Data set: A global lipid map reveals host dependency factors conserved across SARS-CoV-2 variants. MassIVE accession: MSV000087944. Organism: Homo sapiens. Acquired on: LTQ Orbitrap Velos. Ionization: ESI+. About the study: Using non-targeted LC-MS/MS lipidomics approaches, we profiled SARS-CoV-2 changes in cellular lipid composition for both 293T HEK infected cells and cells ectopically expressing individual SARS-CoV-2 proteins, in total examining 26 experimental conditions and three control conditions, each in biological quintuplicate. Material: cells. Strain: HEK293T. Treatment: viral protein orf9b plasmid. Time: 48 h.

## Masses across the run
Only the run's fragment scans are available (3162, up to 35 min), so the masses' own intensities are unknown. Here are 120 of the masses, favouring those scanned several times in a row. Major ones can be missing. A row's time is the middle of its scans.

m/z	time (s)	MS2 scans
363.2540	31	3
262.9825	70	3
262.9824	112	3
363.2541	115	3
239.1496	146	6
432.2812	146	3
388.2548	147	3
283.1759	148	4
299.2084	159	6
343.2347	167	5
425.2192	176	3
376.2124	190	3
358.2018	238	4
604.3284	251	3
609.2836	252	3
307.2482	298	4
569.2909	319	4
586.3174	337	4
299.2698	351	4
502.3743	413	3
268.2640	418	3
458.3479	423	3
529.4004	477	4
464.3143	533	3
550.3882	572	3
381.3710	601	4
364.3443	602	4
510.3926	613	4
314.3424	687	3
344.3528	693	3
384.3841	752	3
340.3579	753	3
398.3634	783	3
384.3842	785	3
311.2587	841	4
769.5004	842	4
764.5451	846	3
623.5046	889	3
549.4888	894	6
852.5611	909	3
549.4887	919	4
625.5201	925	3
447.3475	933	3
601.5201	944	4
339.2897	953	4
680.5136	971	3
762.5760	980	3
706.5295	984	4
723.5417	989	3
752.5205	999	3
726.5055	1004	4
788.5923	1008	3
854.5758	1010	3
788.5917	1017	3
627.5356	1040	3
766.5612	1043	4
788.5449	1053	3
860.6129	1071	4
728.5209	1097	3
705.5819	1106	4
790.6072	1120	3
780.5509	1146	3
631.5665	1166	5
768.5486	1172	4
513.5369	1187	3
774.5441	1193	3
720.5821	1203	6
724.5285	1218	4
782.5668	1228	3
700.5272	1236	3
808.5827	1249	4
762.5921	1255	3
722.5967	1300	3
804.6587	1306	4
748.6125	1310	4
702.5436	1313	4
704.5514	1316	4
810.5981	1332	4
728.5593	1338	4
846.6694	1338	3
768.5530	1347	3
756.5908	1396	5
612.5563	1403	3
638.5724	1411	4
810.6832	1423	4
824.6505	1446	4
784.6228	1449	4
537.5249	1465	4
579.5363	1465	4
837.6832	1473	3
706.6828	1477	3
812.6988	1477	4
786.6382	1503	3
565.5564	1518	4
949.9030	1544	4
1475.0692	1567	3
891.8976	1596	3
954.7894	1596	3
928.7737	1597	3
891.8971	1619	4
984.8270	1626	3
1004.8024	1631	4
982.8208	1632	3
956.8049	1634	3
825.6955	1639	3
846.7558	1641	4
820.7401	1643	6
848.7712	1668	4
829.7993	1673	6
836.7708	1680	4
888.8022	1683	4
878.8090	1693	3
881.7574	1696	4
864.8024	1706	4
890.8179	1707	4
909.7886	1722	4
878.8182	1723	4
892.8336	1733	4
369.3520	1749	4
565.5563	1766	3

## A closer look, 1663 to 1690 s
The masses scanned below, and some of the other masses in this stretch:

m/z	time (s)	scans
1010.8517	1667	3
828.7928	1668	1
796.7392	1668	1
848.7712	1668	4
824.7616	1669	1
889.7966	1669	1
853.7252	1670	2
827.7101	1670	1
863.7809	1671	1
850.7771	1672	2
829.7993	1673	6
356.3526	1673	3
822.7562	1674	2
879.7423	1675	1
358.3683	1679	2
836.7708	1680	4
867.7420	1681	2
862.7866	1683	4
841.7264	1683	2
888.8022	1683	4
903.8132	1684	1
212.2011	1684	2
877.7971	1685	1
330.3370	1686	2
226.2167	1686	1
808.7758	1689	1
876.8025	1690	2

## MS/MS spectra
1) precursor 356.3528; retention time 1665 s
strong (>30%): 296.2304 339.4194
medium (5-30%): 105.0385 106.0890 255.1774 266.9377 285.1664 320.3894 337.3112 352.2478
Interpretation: Ion formula probably C22H46NO2+. Some main peaks are unassigned, so the spectrum may be mixed.

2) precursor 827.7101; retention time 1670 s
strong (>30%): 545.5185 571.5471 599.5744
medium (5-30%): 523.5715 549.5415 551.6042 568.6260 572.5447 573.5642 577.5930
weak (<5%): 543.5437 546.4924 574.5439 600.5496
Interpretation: Likely formula C51H96O6 ([M+Na]+, ion C51H96NaO6+). Estimated probability 0.92. Likely class: Glycerolipids. A better scan would help confirm this.
Annotated peaks:
- 571.5471 = C39H71O2+
- 577.5930 = C39H77O2+
- 599.5744 = C39H76NaO2+

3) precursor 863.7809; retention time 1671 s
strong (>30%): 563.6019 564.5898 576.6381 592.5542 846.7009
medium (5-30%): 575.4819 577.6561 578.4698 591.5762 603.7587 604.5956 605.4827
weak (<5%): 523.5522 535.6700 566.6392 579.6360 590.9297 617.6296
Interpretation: Ion formula probably C53H103N2O6+. This ion alone may not settle the call.

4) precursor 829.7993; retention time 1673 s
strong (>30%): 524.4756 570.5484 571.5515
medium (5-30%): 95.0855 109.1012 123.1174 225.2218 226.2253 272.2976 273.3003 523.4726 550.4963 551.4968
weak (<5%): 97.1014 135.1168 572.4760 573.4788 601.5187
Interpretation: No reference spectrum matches. Formula: undetermined. By mass alone: 123.1174 C9H15+, 109.1012 C8H13+, 95.0855 C7H11+.

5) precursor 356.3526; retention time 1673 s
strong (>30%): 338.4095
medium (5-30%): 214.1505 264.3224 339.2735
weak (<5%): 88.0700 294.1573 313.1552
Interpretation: Ion formula C22H46NO2+; adduct and structure open. Some main peaks are unassigned, so the spectrum may be mixed.

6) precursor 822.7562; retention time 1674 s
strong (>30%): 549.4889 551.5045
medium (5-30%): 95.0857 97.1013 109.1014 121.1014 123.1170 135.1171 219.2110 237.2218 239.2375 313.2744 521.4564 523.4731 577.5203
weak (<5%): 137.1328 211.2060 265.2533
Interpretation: Comes out with scan 2, and together they fit one molecule, C51H96O6, as [M+Na]+ there and [M+NH4]+ here. Lipid: TG 48:1 (C51H96O6, [M+NH4]+).
Annotated peaks:
- 95.0857 = C7H11+
- 97.1013 = C7H13+
- 109.1014 = C8H13+
- 121.1014 = C9H13+
- 123.1170 = C9H15+
- 135.1171 = C10H15+
- 137.1328 = C10H17+
- 211.2060 = C14H27O+
- 219.2110 = C16H27+
- 237.2218 = C16H29O+
- 239.2375 = C16H31O+
- 313.2744 = C19H37O3+
- 521.4564 = C33H61O4+
- 523.4731 = C33H63O4+
- 549.4889 = C35H65O4+
- 551.5045 = C35H67O4+
- 577.5203 = C37H69O4+

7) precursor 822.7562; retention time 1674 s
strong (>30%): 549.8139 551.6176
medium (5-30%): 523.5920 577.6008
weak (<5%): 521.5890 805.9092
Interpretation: Elutes with scan 2, and the two masses fit one molecule, C51H96O6, as [M+Na]+ there and [M+NH4]+ here. So this ion is probably C51H100NO6+.

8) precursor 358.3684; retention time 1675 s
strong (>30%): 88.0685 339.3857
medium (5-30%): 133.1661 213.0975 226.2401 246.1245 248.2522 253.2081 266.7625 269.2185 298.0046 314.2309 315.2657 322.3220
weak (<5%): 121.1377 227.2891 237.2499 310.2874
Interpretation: Ion formula probably C22H48NO2+.

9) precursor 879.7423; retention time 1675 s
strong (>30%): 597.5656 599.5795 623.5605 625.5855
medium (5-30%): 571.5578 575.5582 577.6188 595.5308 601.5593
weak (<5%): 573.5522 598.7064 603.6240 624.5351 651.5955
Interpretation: Ion formula C55H100NaO6+; adduct and structure open. A better scan would help confirm this.

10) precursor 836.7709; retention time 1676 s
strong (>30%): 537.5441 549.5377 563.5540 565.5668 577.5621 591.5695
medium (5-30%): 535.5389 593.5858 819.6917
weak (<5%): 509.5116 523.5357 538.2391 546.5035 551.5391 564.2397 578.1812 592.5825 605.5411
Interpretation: Ion formula C52H102NO6+; adduct and structure open. A better scan would help confirm this.

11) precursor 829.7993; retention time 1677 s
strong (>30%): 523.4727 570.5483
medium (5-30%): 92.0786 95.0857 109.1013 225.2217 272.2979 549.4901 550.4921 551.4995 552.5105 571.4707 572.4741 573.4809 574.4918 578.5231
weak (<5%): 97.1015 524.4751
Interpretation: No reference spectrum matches. Formula: undetermined. By mass alone: 109.1013 C8H13+, 95.0857 C7H11+.

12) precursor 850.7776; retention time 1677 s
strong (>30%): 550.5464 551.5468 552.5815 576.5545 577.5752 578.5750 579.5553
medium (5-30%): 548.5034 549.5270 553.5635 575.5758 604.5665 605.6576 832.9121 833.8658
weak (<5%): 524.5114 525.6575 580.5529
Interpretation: Ion formula probably C53H102NO6+. The selected precursor is its M+2 isotope peak.

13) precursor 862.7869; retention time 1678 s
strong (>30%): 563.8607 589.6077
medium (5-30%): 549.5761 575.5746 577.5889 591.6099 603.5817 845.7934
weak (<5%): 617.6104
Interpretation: Ion formula C54H104NO6+; adduct and structure open. A better scan would help confirm this. Some main peaks are unassigned, so the spectrum may be mixed.

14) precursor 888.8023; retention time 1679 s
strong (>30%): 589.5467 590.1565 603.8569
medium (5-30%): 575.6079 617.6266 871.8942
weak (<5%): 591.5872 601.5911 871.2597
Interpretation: Ion formula C56H106NO6+; adduct and structure open. A better scan would help confirm this. Some main peaks are unassigned, so the spectrum may be mixed.

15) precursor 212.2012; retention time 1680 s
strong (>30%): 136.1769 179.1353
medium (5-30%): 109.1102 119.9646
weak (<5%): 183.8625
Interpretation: Ion formula probably C13H26NO+. Some main peaks are unassigned, so the spectrum may be mixed.

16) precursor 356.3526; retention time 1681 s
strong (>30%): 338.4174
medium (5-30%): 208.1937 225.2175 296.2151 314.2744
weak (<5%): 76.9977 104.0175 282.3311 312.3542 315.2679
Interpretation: Ion formula C22H46NO2+; adduct and structure open. Some main peaks are unassigned, so the spectrum may be mixed.

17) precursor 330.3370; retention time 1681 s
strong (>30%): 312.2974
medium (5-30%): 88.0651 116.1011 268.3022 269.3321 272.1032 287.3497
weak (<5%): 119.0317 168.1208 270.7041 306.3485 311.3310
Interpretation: Ion formula probably C20H44NO2+. Some main peaks are unassigned, so the spectrum may be mixed.

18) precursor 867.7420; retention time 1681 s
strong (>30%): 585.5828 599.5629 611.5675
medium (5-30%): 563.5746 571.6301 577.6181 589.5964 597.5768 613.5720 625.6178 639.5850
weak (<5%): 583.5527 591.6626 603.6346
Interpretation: Likely formula C54H100O6 ([M+Na]+, ion C54H100NaO6+). A better scan would help confirm this. Estimated probability 0.91.
Annotated peaks:
- 585.5828 = C37H77O4+
- 599.5629 = C37H75O5+

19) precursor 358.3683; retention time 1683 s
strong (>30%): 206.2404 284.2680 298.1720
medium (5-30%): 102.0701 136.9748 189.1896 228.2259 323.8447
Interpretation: Ion formula probably C22H48NO2+.

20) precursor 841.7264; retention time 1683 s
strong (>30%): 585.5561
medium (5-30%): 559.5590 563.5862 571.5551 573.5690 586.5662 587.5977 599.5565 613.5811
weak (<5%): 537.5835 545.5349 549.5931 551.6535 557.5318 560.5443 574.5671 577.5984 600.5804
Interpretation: Ion formula C52H98NaO6+; adduct and structure open. A better scan would help confirm this.

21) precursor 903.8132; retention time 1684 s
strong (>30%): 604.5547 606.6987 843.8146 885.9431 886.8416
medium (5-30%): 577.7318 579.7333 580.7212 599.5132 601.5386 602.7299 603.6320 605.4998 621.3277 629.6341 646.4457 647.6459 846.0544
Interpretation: Ion formula probably C56H107N2O6+. This ion alone may not settle the call.

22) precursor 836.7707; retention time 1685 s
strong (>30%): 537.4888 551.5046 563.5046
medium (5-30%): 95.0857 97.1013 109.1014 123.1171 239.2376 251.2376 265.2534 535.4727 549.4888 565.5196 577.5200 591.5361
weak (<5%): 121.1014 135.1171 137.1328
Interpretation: [M+NH4]+ of TG 49:1, C52H98O6 (rule-based lipid annotation). Sum composition; the individual chains are not resolved.
Annotated peaks:
- 95.0857 = C7H11+
- 97.1013 = C7H13+
- 109.1014 = C8H13+
- 121.1014 = C9H13+
- 123.1171 = C9H15+
- 135.1171 = C10H15+
- 137.1328 = C10H17+
- 239.2376 = C16H31O+
- 251.2376 = C17H31O+
- 265.2534 = C18H33O+
- 535.4727 = C34H63O4+
- 537.4888 = C34H65O4+
- 549.4888 = C35H65O4+
- 551.5046 = C35H67O4+
- 563.5046 = C36H67O4+
- 565.5196 = C36H69O4+
- 577.5200 = C37H69O4+
- 591.5361 = C38H71O4+

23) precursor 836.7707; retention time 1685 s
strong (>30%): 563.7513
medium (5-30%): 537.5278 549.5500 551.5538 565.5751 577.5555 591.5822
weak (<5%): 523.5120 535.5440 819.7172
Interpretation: Ion formula probably C52H102NO6+. A better scan would help confirm this.

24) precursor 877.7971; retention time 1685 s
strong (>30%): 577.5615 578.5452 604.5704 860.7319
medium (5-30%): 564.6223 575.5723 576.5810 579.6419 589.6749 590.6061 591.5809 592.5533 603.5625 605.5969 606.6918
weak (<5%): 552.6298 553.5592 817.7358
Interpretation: Ion formula probably C54H105N2O6+. A better scan would help confirm this.

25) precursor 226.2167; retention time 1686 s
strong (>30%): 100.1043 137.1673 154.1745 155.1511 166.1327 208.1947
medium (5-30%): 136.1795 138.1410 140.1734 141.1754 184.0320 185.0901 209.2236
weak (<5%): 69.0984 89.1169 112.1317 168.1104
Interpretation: Ion formula probably C14H28NO+. A better scan would help confirm this. Some main peaks are unassigned, so the spectrum may be mixed.

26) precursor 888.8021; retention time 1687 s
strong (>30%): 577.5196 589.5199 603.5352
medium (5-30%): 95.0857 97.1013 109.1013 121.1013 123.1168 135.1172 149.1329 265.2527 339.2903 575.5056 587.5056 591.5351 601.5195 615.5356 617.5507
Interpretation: Level 3: TG 53:3 | C56H102O6 | [M+NH4]+. Only the total of carbons and double bonds is known.
Annotated peaks:
- 95.0857 = C7H11+
- 97.1013 = C7H13+
- 109.1013 = C8H13+
- 121.1013 = C9H13+
- 123.1168 = C9H15+
- 135.1172 = C10H15+
- 149.1329 = C11H17+
- 265.2527 = C18H33O+
- 339.2903 = C21H39O3+
- 575.5056 = C37H67O4+
- 577.5196 = C37H69O4+
- 587.5056 = C38H67O4+
- 589.5199 = C38H69O4+
- 591.5351 = C38H71O4+
- 601.5195 = C39H69O4+
- 603.5352 = C39H71O4+
- 615.5356 = C40H71O4+
- 617.5507 = C40H73O4+

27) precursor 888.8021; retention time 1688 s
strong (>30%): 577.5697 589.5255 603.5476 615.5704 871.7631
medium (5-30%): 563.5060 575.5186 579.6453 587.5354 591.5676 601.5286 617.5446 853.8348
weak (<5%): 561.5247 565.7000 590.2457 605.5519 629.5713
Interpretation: Ion formula C56H106NO6+; adduct and structure open.

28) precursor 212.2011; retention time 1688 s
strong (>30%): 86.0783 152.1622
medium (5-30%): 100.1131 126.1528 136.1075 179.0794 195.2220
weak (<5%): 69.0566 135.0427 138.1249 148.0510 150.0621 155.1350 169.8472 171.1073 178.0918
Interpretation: Ion formula probably C13H26NO+. Some main peaks are unassigned, so the spectrum may be mixed.

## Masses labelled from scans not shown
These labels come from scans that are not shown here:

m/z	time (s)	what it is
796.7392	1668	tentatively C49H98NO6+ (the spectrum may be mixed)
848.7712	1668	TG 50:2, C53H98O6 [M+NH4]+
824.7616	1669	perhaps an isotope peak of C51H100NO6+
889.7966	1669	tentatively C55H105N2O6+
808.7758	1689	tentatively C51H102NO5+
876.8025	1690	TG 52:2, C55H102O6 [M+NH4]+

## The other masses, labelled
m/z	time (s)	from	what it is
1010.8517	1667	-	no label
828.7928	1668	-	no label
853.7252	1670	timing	probably [M+Na]+ of the molecule that gives 848.7712 (TG 50:2)
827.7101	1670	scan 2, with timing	probably [M+Na]+ of the molecule that gives 822.7562 (TG 48:1)
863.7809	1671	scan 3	tentatively C53H103N2O6+
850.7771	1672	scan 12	perhaps an isotope peak of C53H102NO6+
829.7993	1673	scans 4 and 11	no label
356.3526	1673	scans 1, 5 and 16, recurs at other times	tentatively C22H46NO2+ (the spectrum may be mixed) (perhaps background, or a peak's tail)
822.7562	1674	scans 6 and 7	TG 48:1, C51H96O6 [M+NH4]+
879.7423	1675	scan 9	probably C55H100NaO6+
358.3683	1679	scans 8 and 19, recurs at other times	tentatively C22H48NO2+ (perhaps background, or a peak's tail)
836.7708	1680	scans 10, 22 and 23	TG 49:1, C52H98O6 [M+NH4]+
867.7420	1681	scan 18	probably C54H100O6 [M+Na]+
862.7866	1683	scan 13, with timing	probably [M+NH4]+ of the molecule that gives 867.7420 (C54H100O6)
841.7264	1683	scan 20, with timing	probably [M+Na]+ of the molecule that gives 836.7708 (TG 49:1)
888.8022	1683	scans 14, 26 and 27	TG 53:3, C56H102O6 [M+NH4]+
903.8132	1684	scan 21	tentatively C56H107N2O6+
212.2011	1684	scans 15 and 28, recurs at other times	tentatively C13H26NO+ (the spectrum may be mixed) (perhaps background, or a peak's tail)
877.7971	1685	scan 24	tentatively C54H105N2O6+
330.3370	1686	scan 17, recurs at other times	tentatively C20H44NO2+ (the spectrum may be mixed) (perhaps background, or a peak's tail)
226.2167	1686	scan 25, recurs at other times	tentatively C14H28NO+ (the spectrum may be mixed) (perhaps background, or a peak's tail)

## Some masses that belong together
- At 1668 s, 2 masses probably come from one molecule, TG 50:2 (C53H98O6): 848.7712 [M+NH4]+ and 853.7252 [M+Na]+.
- At 1674 s, 2 masses probably come from one molecule, TG 48:1 (C51H96O6): 822.7562 [M+NH4]+ and 827.7101 [M+Na]+.
- At 1680 s, 2 masses probably come from one molecule, TG 49:1 (C52H98O6): 836.7708 [M+NH4]+ and 841.7264 [M+Na]+.
- At 1681 s, 2 masses probably come from one molecule, C54H100O6: 867.7420 [M+Na]+ and 862.7866 [M+NH4]+.